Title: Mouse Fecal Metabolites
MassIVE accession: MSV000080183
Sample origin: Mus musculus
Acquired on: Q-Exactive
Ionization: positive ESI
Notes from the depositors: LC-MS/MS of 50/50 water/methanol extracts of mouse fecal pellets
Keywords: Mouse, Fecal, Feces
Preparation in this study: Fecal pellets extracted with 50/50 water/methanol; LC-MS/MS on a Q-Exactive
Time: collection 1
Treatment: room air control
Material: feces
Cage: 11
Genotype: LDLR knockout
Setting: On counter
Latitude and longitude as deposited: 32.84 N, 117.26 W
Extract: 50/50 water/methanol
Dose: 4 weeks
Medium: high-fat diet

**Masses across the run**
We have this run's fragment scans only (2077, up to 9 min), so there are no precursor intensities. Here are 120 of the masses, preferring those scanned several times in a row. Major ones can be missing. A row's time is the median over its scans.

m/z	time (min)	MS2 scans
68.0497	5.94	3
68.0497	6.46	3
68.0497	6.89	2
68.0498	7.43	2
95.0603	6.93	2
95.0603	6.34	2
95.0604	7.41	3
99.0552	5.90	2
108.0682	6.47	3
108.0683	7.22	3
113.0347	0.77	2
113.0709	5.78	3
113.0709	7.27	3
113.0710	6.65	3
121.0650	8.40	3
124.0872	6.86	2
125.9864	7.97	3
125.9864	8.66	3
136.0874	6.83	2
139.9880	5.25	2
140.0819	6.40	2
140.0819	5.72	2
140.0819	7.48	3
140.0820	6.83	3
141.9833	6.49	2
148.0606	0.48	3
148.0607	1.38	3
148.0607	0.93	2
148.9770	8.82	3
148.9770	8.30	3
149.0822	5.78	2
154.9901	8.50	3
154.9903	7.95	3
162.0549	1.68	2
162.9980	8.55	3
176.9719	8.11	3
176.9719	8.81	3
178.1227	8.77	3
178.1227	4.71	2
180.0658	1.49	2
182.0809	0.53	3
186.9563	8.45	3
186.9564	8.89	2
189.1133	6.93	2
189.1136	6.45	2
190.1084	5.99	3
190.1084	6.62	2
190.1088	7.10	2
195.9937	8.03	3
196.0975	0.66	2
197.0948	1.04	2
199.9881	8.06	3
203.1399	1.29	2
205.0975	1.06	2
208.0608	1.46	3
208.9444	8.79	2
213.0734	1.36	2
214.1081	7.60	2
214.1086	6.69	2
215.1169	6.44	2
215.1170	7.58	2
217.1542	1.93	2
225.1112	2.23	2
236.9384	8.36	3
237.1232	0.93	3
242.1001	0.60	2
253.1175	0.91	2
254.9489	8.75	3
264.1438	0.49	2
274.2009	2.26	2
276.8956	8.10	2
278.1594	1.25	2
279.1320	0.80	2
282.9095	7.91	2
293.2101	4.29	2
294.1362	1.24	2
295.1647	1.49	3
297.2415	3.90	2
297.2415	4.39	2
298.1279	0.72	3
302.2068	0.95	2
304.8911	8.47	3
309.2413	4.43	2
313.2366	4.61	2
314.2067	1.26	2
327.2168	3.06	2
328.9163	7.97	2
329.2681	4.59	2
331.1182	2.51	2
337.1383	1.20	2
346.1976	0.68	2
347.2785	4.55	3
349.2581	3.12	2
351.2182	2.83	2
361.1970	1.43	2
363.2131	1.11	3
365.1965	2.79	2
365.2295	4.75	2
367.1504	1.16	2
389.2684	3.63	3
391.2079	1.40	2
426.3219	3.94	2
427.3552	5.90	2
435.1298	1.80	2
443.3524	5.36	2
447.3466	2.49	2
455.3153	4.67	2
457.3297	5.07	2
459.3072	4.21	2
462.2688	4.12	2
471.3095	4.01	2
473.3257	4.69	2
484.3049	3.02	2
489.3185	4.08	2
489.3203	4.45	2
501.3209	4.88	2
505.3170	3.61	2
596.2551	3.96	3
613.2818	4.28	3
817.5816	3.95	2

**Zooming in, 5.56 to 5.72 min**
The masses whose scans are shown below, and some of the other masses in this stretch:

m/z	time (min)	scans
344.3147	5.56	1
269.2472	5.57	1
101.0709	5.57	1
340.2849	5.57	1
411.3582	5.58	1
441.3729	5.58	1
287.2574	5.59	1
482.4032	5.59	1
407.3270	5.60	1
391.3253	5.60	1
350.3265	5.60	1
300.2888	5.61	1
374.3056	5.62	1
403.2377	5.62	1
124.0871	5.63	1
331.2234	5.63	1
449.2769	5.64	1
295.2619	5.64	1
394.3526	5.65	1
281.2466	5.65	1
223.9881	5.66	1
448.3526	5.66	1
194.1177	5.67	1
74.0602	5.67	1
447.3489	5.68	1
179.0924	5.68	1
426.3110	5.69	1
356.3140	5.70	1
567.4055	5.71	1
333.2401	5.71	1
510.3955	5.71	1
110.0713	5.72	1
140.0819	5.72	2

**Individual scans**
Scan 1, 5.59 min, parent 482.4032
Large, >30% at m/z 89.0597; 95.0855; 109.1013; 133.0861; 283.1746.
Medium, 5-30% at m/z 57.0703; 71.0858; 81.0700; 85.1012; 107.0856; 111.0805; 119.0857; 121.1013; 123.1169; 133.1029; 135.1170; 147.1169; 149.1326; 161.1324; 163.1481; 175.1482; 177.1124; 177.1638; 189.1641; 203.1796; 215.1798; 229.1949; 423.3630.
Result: Likely formula C25H52O7 ([M+NH4]+, ion C25H56NO7+). Class: Organooxygen compounds. A better scan would help confirm this.

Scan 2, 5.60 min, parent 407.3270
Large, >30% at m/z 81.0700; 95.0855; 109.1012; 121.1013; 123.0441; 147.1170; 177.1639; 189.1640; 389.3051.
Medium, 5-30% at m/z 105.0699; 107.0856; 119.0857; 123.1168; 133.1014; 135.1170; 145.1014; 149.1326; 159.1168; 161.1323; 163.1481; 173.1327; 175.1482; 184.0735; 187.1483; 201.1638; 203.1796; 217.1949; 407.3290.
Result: Best ion formula, uncertain: C29H43O+. A better scan would help confirm this.

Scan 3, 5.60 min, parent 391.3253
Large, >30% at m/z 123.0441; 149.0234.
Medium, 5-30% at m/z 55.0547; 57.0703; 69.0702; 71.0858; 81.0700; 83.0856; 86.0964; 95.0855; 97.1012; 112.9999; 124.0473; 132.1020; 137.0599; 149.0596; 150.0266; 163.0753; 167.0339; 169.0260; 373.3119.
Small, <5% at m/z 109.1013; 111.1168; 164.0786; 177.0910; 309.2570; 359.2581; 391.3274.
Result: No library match. No confident formula. By mass alone: 97.1012 C7H13+, 83.0856 C6H11+, 71.0858 C5H11+, 69.0702 C5H9+, 57.0703 C4H9+.

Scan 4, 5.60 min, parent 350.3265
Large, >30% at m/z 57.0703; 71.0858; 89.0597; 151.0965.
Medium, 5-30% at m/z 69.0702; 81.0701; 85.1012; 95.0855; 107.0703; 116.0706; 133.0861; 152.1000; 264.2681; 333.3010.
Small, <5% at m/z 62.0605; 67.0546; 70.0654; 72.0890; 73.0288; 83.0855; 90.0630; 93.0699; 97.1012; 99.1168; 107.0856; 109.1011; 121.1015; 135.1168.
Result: Tentatively 2-[2-(2-tridecoxyethoxy)ethoxy]ethanol, CCCCCCCCCCCCCOCCOCCOCCO or a related isomer (C19H40O4, [M+NH4]+). Class: Organooxygen compounds.

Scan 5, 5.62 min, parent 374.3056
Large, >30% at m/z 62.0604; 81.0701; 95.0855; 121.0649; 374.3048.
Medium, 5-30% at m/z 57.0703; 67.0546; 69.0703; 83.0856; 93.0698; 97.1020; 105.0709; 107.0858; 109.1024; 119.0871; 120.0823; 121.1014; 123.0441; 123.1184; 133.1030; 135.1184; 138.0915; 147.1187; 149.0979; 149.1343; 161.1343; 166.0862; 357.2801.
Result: NAE 22:5, C24H39NO2, [M+H]+; N-acylethanolamine by its class-specific fragments.

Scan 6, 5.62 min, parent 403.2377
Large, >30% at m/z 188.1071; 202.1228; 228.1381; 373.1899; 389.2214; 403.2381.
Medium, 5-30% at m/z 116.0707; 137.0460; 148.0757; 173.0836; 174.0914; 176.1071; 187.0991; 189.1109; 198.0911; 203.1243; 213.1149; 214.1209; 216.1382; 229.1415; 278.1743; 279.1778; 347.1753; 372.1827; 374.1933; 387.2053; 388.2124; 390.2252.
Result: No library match. No confident formula. Neutral losses: C4H8 to 347.1753. By mass alone: 116.0707 C5H10NO2+.

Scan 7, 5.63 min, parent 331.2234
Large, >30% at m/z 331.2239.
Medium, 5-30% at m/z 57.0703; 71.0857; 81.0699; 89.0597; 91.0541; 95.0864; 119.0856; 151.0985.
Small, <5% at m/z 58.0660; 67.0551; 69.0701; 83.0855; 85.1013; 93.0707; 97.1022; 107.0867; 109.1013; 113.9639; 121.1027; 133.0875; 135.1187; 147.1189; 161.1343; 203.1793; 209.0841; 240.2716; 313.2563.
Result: Fragment formulas: 119.0856 C9H11+, 95.0864 C7H11+, 91.0541 C7H7+, 57.0703 C4H9+. Best ion formula, uncertain: C21H31O3+.

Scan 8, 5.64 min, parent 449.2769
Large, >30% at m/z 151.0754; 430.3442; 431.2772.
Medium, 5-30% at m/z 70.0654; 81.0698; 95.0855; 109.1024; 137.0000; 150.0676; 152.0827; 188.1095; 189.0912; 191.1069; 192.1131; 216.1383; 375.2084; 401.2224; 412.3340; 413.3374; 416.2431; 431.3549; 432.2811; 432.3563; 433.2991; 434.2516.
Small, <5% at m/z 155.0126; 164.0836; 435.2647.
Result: Best ion formula, uncertain: C28H37N2O3+. A better scan would help confirm this.

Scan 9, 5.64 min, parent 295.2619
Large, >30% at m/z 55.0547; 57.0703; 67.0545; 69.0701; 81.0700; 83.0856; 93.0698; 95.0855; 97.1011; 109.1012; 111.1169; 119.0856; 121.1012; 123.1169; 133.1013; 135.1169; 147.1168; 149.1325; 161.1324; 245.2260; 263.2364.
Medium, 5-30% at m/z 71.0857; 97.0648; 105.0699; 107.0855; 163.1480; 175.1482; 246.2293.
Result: A weak lead: FA 18:1;O methyl ester, C19H36O3, [M+H-H2O]+.

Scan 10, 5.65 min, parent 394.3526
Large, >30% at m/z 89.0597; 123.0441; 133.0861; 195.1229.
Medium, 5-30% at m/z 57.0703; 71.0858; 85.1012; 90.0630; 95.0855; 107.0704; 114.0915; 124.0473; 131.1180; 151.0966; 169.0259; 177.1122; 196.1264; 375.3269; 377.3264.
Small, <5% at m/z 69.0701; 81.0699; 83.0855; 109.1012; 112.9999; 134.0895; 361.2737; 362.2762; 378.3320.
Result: Tentatively 2-[2-[2-(2-tridecoxyethoxy)ethoxy]ethoxy]ethanol, CCCCCCCCCCCCCOCCOCCOCCOCCO or a related isomer (C21H44O5, [M+NH4]+). Class: Organooxygen compounds. A better scan would help confirm this.

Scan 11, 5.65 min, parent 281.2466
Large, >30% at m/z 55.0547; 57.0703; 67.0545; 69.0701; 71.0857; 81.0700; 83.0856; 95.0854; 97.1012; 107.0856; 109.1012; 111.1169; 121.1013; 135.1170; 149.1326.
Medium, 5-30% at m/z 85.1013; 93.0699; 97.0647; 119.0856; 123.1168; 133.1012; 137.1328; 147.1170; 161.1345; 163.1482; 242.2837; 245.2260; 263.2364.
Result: Assigned product ions: 97.1012 C7H13+, 95.0854 C7H11+, 83.0856 C6H11+, 81.0700 C6H9+, 69.0701 C5H9+, 57.0703 C4H9+. The ion is C18H33O2+. Class: Fatty Acyls.

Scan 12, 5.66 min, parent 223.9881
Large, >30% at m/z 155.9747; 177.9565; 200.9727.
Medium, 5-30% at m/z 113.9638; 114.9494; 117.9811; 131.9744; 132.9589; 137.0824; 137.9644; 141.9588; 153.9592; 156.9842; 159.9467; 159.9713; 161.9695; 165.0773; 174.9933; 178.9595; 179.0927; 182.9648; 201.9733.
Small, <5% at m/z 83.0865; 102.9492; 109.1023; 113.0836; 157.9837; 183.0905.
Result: Reads as inorganic or metal-containing ion.

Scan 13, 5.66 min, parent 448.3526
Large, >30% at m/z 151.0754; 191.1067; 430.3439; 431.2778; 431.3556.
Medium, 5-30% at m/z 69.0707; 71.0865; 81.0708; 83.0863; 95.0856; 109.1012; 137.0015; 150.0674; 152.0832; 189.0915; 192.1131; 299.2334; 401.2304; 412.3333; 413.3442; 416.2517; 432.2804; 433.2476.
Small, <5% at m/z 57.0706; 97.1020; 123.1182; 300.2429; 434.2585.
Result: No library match. Ranked ion formulas (unconfirmed): C26H46N3O3+ 0.74; C24H51NO4P+ 0.13. Top candidate: [M+H]+ of C26H45N3O3. Neutral losses: H2O to 430.3439, 2 H2O to 412.3333. By mass alone: 109.1012 C8H13+, 95.0856 C7H11+, 83.0863 C6H11+, 81.0708 C6H9+, 69.0707 C5H9+.

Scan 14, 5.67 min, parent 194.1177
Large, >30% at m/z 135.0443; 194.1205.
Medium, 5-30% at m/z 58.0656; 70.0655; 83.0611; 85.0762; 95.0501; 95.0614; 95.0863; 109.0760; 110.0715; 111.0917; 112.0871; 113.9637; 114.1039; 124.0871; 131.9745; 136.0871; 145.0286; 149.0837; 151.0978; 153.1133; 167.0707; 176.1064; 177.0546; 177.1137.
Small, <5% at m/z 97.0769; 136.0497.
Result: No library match. No confident formula. Neutral losses: H2O to 176.1064, C3H9N to 135.0443. By mass alone: 95.0863 C7H11+, 95.0501 C6H7O+, 85.0762 C4H9N2+, 70.0655 C4H8N+, 58.0656 C3H8N+.

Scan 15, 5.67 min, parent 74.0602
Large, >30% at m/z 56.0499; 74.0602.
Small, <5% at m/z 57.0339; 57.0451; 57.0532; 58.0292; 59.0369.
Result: Likely formula C3H7NO ([M+H]+, ion C3H8NO+).
Candidates for C3H7NO [M+H]+, with the chance of each: Aminoacetone, CC(=O)CN: 0.42 | Acetone oxime, CC(C)=NO: 0.06 | N-Methylacetamide, CNC(C)=O: 0.03 | 3-Aminopropanal, NCCC=O: 0.03 | none of these: 0.46

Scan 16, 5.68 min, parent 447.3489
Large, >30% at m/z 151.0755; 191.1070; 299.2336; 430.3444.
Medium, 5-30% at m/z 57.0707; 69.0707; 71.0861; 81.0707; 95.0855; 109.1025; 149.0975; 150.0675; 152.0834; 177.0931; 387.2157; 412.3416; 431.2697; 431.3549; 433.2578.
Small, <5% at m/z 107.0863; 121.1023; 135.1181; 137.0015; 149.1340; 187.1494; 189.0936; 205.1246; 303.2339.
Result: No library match. No confident formula. By mass alone: 109.1025 C8H13+, 95.0855 C7H11+, 81.0707 C6H9+, 69.0707 C5H9+, 57.0707 C4H9+.

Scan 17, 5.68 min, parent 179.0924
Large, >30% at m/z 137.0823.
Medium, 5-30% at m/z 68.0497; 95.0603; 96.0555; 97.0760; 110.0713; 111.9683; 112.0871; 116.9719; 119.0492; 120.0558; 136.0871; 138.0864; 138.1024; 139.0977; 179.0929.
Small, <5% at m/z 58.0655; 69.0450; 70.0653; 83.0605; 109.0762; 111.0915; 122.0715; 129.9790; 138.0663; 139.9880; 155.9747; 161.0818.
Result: Likely formula C8H10N4O ([M+H]+, ion C8H11N4O+).

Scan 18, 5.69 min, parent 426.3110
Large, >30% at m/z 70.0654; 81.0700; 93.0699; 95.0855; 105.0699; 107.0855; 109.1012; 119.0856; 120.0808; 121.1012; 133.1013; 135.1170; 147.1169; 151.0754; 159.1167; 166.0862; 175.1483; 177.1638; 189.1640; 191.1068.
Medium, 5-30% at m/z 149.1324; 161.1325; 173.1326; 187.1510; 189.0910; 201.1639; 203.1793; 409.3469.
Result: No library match. Ranked ion formulas (unconfirmed): C26H40N3O2+ 0.13. By mass alone: 135.1170 C10H15+, 120.0808 C8H10N+, 109.1012 C8H13+, 95.0855 C7H11+, 70.0654 C4H8N+. Possible markers: 120.0808 (phenylalanine immonium), 70.0654 (proline immonium).

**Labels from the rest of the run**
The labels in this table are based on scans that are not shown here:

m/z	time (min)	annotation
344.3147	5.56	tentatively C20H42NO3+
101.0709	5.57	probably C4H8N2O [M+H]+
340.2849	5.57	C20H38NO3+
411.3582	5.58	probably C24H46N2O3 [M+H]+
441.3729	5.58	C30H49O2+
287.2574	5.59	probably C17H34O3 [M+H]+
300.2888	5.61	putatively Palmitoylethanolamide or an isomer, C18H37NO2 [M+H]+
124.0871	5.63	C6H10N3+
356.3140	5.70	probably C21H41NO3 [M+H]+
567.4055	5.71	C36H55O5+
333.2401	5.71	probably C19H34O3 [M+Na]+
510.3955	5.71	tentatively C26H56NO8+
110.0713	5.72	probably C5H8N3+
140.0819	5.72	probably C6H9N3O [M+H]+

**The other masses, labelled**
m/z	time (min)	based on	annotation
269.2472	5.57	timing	probably [M+H-H2O]+ of the molecule that gives 287.2574 (C17H34O3)
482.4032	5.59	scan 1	probably C25H52O7 [M+NH4]+
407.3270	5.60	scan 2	tentatively C29H43O+
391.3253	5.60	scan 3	unknown
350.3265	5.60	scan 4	tentatively 2-[2-(2-tridecoxyethoxy)ethoxy]ethanol or an isomer, C19H40O4 [M+NH4]+, usually a lab contaminant
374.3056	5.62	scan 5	NAE 22:5, C24H39NO2 [M+H]+
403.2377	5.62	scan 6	unknown
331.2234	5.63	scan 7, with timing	tentatively C21H31O3+, though it may just be [M+2Na-H]+ of the molecule that gives 287.2574 (C17H34O3)
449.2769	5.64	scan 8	tentatively C28H37N2O3+
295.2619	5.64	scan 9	tentatively FA 18:1;O methyl ester, C19H36O3 [M+H-H2O]+
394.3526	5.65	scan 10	tentatively 2-[2-[2-(2-tridecoxyethoxy)ethoxy]ethoxy]ethanol or an isomer, C21H44O5 [M+NH4]+, usually a lab contaminant
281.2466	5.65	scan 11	C18H33O2+
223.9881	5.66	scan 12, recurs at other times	probably an inorganic or metal-containing ion (perhaps background, or a peak's tail)
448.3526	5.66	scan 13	unknown
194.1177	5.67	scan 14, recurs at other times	unknown (perhaps background, or a peak's tail)
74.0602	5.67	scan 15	probably C3H7NO [M+H]+
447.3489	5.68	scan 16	unknown
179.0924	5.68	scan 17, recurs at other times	probably C8H10N4O [M+H]+ (perhaps background, or a peak's tail)
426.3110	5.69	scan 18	unknown

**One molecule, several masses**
- At 5.59 min, 2 masses probably come from one molecule, C17H34O3: 287.2574 [M+H]+ and 269.2472 [M+H-H2O]+.